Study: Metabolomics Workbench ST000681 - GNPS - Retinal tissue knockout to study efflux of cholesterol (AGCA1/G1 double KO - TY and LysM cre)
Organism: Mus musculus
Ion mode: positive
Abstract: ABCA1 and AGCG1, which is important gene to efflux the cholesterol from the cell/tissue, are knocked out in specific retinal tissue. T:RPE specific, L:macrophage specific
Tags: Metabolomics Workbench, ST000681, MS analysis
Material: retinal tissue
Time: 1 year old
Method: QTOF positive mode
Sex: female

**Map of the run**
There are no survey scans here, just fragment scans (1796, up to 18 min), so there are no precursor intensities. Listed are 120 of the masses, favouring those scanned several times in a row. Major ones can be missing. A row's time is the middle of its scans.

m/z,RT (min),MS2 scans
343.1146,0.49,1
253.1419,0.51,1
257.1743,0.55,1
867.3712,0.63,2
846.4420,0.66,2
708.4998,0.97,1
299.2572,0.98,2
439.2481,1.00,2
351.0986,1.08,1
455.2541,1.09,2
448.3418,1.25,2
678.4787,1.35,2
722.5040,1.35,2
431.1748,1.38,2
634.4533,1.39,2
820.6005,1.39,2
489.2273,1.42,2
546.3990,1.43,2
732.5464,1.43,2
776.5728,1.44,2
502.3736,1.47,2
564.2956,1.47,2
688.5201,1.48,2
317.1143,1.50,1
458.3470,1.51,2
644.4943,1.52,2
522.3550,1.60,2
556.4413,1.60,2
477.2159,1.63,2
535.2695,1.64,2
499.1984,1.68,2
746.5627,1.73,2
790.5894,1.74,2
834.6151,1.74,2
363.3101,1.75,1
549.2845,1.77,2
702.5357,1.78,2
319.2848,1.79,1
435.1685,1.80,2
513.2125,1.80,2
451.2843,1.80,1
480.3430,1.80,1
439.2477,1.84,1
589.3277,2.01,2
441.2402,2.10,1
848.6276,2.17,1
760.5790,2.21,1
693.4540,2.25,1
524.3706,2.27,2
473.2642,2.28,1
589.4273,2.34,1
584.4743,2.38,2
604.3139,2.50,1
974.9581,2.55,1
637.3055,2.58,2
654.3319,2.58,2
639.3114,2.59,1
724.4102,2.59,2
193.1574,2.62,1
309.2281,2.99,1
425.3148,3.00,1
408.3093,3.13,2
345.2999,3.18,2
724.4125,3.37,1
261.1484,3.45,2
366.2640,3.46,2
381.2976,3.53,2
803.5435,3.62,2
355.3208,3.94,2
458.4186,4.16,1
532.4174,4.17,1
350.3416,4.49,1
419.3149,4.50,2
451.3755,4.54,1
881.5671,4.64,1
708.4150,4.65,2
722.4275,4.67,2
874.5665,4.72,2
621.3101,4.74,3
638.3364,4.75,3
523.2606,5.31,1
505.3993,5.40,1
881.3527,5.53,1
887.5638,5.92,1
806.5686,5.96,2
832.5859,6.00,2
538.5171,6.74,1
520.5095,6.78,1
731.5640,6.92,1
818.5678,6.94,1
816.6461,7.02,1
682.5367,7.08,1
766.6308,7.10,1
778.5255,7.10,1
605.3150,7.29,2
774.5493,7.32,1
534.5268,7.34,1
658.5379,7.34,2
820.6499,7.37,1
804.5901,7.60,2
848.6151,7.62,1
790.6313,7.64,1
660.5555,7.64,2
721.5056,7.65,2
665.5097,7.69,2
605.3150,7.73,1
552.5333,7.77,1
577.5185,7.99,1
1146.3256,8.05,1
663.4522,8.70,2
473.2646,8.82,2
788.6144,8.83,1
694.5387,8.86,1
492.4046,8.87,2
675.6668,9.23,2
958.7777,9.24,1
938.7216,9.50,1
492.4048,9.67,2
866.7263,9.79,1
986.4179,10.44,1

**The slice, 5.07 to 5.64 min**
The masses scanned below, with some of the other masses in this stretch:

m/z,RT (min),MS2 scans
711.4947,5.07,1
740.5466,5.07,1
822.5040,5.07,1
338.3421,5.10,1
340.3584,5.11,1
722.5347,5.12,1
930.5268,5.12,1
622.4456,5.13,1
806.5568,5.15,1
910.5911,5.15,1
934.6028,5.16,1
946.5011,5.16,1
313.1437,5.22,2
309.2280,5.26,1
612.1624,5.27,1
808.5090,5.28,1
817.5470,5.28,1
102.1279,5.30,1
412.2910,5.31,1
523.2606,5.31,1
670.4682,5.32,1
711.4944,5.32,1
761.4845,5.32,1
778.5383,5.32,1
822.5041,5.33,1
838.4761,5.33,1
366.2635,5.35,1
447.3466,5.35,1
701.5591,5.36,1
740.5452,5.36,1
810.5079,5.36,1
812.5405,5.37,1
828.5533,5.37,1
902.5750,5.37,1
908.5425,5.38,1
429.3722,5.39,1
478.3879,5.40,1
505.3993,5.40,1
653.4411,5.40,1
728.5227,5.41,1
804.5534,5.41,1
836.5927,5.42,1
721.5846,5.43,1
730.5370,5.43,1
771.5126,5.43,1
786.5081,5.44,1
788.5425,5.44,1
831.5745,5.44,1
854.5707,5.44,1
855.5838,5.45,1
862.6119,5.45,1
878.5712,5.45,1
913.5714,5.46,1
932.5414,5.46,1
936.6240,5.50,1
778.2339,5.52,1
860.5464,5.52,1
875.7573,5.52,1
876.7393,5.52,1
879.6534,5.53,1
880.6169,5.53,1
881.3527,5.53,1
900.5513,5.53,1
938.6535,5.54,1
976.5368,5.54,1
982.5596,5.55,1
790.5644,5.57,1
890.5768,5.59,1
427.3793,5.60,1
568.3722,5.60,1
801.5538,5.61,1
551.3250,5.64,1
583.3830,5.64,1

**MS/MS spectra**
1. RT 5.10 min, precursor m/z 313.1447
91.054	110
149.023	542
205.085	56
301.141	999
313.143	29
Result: Composition C19H21O4+; not identified further.

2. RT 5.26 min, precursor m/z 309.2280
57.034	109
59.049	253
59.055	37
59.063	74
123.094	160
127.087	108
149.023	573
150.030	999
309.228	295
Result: Best ion formula, uncertain: C15H33O6+. The call may need more than this one scan. Some main peaks are unassigned, so the spectrum may be mixed.

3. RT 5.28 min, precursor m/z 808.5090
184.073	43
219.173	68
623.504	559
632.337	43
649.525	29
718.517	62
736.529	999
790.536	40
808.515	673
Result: Lipid: PS 38:6 (C44H74NO10P, [M+H]+).

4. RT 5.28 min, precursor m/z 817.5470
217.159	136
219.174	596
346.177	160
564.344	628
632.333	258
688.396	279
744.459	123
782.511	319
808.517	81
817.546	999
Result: Losses from the precursor: H2O + NH3 to 782.511. C48H73N4O7+; most likely C48H69N3O7 as [M+NH4]+. No structure assigned. (p = 0.74).
Possible structures for C48H69N3O7 [M+NH4]+ (probability):
  CC(C)(C)c1cc(Cn2c(=O)n(Cc3cc(C(C)(C)C)c(O)c(C(C)(C)C)c3)c(=O)n(C(O)c3cc(C(C)(C)C)c(O)c(C(C)(C)C)c3)c2=O)cc(C(C)(C)C)c1O (in silico) 12%
  CC(C)(C)c1cc(Cn2c(=O)n(Cc3cc(C(C)(C)C)c(O)c(C(C)(C)C)c3)c(=O)n(Cc3cc(C(C)(C)C)c(O)c(C(C)(C)CO)c3)c2=O)cc(C(C)(C)C)c1O (in silico) 4%
  something else 84%

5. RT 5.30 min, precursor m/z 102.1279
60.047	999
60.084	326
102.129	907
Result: Best ion formula, uncertain: C6H16N+. Some main peaks are unassigned, so the spectrum may be mixed.

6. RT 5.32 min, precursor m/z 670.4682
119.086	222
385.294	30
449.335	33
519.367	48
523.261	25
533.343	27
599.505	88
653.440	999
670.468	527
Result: Losses from the precursor: NH3 to 653.440. Peaks explained: 653.440 C40H61O7+, 519.367 C31H51O6+, 119.086 C9H11+. C40H64NO7+; most likely C40H60O7 as [M+NH4]+. No structure assigned. (p = 0.77)

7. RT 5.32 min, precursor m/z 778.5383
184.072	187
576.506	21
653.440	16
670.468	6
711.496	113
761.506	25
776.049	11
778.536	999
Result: Fragments: 711.496 C40H72O8P+, 184.072 C5H15NO4P+. phosphatidylcholine; PC 36:6; C44H76NO8P; [M+H]+.

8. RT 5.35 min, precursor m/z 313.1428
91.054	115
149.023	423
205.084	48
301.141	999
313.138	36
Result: Composition C19H21O4+; not identified further. This scan alone may not settle the call.

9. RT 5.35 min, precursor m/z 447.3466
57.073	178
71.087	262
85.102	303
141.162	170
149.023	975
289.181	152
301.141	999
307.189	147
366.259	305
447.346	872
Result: Assigned ions: 307.189 C18H27O4+, 149.023 C8H5O3+, 85.102 C6H13+. C28H47O4+; most likely C28H46O4 as [M+H]+. No structure assigned.

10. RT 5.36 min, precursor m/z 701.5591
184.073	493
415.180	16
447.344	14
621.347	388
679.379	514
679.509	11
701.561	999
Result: [M+H]+ of SM 34:2;O2, C39H77N2O6P (rule-based lipid annotation).

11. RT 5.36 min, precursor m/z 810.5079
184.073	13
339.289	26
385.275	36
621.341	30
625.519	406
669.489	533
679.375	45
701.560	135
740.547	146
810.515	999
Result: Fragment formulas: 679.375 C40H56O7P+, 669.489 C45H65O4+, 625.519 C41H69O4+, 385.275 C25H37O3+, 339.289 C21H39O3+. PE 42:11, C47H72NO8P, [M+H]+; phosphatidylethanolamine by its class-specific fragments.

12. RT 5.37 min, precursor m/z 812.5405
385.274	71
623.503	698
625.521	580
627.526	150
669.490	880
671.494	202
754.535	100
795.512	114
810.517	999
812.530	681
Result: Losses from the precursor: NH3 to 795.512. Best ion formula, uncertain: C44H79NO10P+. This scan alone may not settle the call.

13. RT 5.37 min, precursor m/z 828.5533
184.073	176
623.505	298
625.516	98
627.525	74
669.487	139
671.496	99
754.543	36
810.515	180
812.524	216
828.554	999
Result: Fragments: 812.524 C47H75NO8P+, 184.073 C5H15NO4P+. PC 40:9, C48H78NO8P, [M+H]+; phosphatidylcholine by its class-specific fragments.

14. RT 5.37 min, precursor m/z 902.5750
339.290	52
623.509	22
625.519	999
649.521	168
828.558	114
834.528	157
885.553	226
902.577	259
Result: Fragment formulas: 834.528 C46H77NO10P+, 649.521 C36H73O9+, 339.290 C21H39O3+. Level 3: PI 38:5 | C47H81O13P | [M+NH4]+.

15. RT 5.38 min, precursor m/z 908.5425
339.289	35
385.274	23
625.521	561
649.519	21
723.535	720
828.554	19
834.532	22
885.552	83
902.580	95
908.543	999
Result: [M+H]+ of PS 46:12, C52H78NO10P (rule-based lipid annotation).

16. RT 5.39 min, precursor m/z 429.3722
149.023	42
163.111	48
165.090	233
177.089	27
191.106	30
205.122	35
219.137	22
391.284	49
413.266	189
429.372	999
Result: Composition C29H49O2+; not identified further. (p = 0.95). Class: Prenol lipids. This scan alone may not settle the call.
Possible structures (probability):
  Cc1c(C)c2c(c(C)c1O)C=CC(C)(CCCC(C)CCCC(C)CCCC(C)C)O2 as [M+H]+ 11%
  Tocopherylquinone, CC1=C(C)C(=O)C(CCC(C)(O)CCCC(C)CCCC(C)CCCC(C)C)=C(C)C1=O as [M+H-H2O]+ 8%
  Cc1c(C)c2c(c(C)c1O)CCC(C)(CCCC(C)CCCC(C)CCCC(C)(C)O)O2 as [M+H-H2O]+ 4%
  13-hydroxy-alpha-tocopherol, Cc1c(C)c2c(c(C)c1O)CCC(C)(CCCC(C)CCCC(C)CCCC(C)CO)O2 as [M+H-H2O]+ 3%
  something else 74%

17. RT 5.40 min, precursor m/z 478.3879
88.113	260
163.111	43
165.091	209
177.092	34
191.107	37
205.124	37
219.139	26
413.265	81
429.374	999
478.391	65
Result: Best ion formula, uncertain: C29H52NO4+. This scan alone may not settle the call.

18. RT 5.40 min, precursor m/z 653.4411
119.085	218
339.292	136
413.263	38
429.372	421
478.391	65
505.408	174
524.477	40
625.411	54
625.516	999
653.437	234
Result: Best ion formula, uncertain: C40H61O7+. Another ion of the same compound would help confirm this.

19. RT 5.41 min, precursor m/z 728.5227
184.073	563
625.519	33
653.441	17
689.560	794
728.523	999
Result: phosphatidylcholine; PC 32:3; C40H74NO8P; [M+H]+.

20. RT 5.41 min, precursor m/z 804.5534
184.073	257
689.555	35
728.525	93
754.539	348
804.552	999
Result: Peaks explained: 754.539 C42H77NO8P+, 728.525 C40H75NO8P+, 184.073 C5H15NO4P+. phosphatidylcholine; PC 38:7; C46H78NO8P; [M+H]+.

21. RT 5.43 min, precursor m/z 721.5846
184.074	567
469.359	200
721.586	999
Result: C39H82N2O7P+; most likely C39H81N2O7P as [M+H]+. No structure assigned. (p = 0.73)

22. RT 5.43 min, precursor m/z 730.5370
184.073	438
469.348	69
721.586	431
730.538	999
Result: C40H77NO8P+; most likely C40H76NO8P as [M+H]+. No structure assigned.

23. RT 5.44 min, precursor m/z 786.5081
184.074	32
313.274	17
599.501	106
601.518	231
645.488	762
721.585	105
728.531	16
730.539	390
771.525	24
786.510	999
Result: Assigned product ions: 601.518 C39H69O4+, 599.501 C39H67O4+. Lipid: PE 40:9 (C45H72NO8P, [M+H]+).

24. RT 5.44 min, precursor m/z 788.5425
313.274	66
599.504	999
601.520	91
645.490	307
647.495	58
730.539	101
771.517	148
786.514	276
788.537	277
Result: Fragment formulas: 771.517 C42H76O10P+, 599.504 C39H67O4+. phosphatidylglycerol (or its isomer BMP); PG 36:4; C42H75O10P; [M+NH4]+. Sum composition; the individual chains are not resolved.

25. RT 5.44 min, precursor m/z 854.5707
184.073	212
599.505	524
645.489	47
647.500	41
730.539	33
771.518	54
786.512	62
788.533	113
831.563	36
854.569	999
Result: Assigned ions: 645.489 C43H65O4+, 184.073 C5H15NO4P+. A weak lead: PC 42:10, C50H80NO8P, [M+H]+. (p = 0.51)

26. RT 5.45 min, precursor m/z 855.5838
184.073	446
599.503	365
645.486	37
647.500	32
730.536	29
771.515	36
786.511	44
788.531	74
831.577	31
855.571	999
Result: Best ion formula, uncertain: C46H84N2O10P+. (p = 0.77)

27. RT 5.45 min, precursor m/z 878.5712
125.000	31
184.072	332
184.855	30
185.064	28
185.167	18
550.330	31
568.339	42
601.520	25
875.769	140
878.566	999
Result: Lipid: PC 44:12 (C52H80NO8P, [M+H]+).

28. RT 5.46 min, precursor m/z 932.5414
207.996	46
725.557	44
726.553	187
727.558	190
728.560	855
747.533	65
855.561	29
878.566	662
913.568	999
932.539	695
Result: Composition C52H80NNaO10P+; not identified further. Another ion of the same compound would help confirm this.

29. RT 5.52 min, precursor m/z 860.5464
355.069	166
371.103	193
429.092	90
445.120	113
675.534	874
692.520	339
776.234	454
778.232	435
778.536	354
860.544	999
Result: Fragments are those of a phosphatidylserine. Mass fits PS 42:8, C48H78NO10P, as [M+H]+.

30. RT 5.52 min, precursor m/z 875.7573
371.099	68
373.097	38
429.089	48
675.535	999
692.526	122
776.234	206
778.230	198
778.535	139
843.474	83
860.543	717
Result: A weak lead: PC O-42:1, C50H100NO7P, [M+NH4]+. Some main peaks are unassigned, so the spectrum may be mixed.

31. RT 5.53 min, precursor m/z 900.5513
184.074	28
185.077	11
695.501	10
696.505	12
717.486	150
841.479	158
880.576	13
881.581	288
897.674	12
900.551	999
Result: Appears at about the same time as scan 27, and together they fit one molecule, C52H80NO8P, as [M+H]+ there and [M+Na]+ here. That would make the ion C52H80NNaO8P+.

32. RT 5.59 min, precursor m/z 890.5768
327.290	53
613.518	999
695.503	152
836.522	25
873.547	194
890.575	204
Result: Assigned product ions: 873.547 C46H82O13P+, 613.518 C40H69O4+, 327.290 C20H39O3+. phosphatidylinositol; PI 37:4; C46H81O13P; [M+NH4]+. Only the total of carbons and double bonds is known.

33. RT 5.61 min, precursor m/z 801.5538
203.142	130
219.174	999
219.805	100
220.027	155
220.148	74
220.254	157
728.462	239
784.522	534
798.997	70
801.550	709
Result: [M+NH4]+ of C48H69N3O6; best candidate, uncertain: Irganox 3114, CC(C)(C)c1cc(Cn2c(=O)n(Cc3cc(C(C)(C)C)c(O)c(C(C)(C)C)c3)c(=O)n(Cc3cc(C(C)(C)C)c(O)c(C(C)(C)C)c3)c2=O)cc(C(C)(C)C)c1O. (p = 0.65).
Possible structures for C48H69N3O6 [M+NH4]+ (probability):
  Irganox 3114, CC(C)(C)c1cc(Cn2c(=O)n(Cc3cc(C(C)(C)C)c(O)c(C(C)(C)C)c3)c(=O)n(Cc3cc(C(C)(C)C)c(O)c(C(C)(C)C)c3)c2=O)cc(C(C)(C)C)c1O 65%
  something else 35%

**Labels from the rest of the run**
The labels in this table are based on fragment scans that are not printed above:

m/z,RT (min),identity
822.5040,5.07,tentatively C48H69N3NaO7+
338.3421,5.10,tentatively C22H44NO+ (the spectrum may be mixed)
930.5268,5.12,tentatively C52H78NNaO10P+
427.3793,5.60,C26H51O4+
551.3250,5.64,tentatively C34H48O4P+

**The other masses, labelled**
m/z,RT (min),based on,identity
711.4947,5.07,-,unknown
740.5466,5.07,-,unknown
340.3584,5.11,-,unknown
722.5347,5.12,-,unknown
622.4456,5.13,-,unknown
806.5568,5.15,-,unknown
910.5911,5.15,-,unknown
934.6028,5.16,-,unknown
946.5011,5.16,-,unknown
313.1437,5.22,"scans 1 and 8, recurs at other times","probably C19H21O4+ (perhaps background, or a peak's tail)"
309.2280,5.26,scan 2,tentatively C15H33O6+ (the spectrum may be mixed)
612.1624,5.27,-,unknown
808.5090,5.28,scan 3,"PS 38:6, C44H74NO10P [M+H]+"
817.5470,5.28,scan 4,probably C48H69N3O7 [M+NH4]+
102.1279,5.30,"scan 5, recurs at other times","tentatively C6H16N+ (the spectrum may be mixed) (perhaps background, or a peak's tail)"
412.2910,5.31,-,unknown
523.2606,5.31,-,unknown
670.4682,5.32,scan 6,probably C40H60O7 [M+NH4]+
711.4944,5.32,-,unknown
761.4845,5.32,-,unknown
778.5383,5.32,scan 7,"PC 36:6, C44H76NO8P [M+H]+"
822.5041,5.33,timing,probably [M+2Na-H]+ of the molecule that gives 778.5383 (PC 36:6)
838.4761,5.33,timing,probably [M+K]+ of the molecule that gives 817.5470 (C48H69N3O7)
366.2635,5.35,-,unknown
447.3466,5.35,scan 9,probably C28H46O4 [M+H]+
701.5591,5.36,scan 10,"SM 34:2;O2, C39H77N2O6P [M+H]+"
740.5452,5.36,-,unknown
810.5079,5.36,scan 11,"PE 42:11, C47H72NO8P [M+H]+"
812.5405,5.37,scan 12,tentatively C44H79NO10P+
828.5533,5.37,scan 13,"PC 40:9, C48H78NO8P [M+H]+"
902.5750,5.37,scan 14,"PI 38:5, C47H81O13P [M+NH4]+"
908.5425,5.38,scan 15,"PS 46:12, C52H78NO10P [M+H]+"
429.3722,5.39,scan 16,probably C29H49O2+
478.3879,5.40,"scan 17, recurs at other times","tentatively C29H52NO4+ (perhaps background, or a peak's tail)"
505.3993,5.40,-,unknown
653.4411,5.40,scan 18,tentatively C40H61O7+
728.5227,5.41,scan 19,"PC 32:3, C40H74NO8P [M+H]+"
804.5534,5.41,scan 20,"PC 38:7, C46H78NO8P [M+H]+"
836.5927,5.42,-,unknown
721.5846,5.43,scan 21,probably C39H81N2O7P [M+H]+
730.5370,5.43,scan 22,probably C40H76NO8P [M+H]+
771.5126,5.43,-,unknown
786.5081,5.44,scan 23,"PE 40:9, C45H72NO8P [M+H]+"
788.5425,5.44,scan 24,"PG 36:4 or its isomer BMP, C42H75O10P [M+NH4]+"
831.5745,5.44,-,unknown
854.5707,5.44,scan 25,"tentatively PC 42:10, C50H80NO8P [M+H]+"
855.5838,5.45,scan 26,tentatively C46H84N2O10P+
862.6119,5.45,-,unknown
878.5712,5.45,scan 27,"PC 44:12, C52H80NO8P [M+H]+"
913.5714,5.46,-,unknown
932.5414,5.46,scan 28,probably C52H80NNaO10P+
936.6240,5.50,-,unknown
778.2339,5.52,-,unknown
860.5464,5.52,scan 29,"PS 42:8, C48H78NO10P [M+H]+"
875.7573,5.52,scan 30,"tentatively PC O-42:1, C50H100NO7P [M+NH4]+ (the spectrum may be mixed)"
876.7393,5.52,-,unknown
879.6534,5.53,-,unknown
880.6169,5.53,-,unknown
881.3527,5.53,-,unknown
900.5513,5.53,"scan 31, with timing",probably [M+Na]+ of the molecule that gives 878.5712 (PC 44:12)
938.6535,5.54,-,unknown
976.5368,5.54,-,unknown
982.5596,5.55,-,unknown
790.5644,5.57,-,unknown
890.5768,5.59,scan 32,"PI 37:4, C46H81O13P [M+NH4]+"
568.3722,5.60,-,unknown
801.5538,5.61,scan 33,"tentatively Irganox 3114, C48H69N3O6 [M+NH4]+, usually a lab contaminant"
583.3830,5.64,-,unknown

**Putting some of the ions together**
- At 5.28 min, 2 masses probably come from one molecule, C48H69N3O7: 817.5470 [M+NH4]+ and 838.4761 [M+K]+.
- At 5.32 min, 2 masses probably come from one molecule, PC 36:6 (C44H76NO8P): 778.5383 [M+H]+ and 822.5041 [M+2Na-H]+.
- At 5.45 min, 2 masses probably come from one molecule, PC 44:12 (C52H80NO8P): 878.5712 [M+H]+ and 900.5513 [M+Na]+.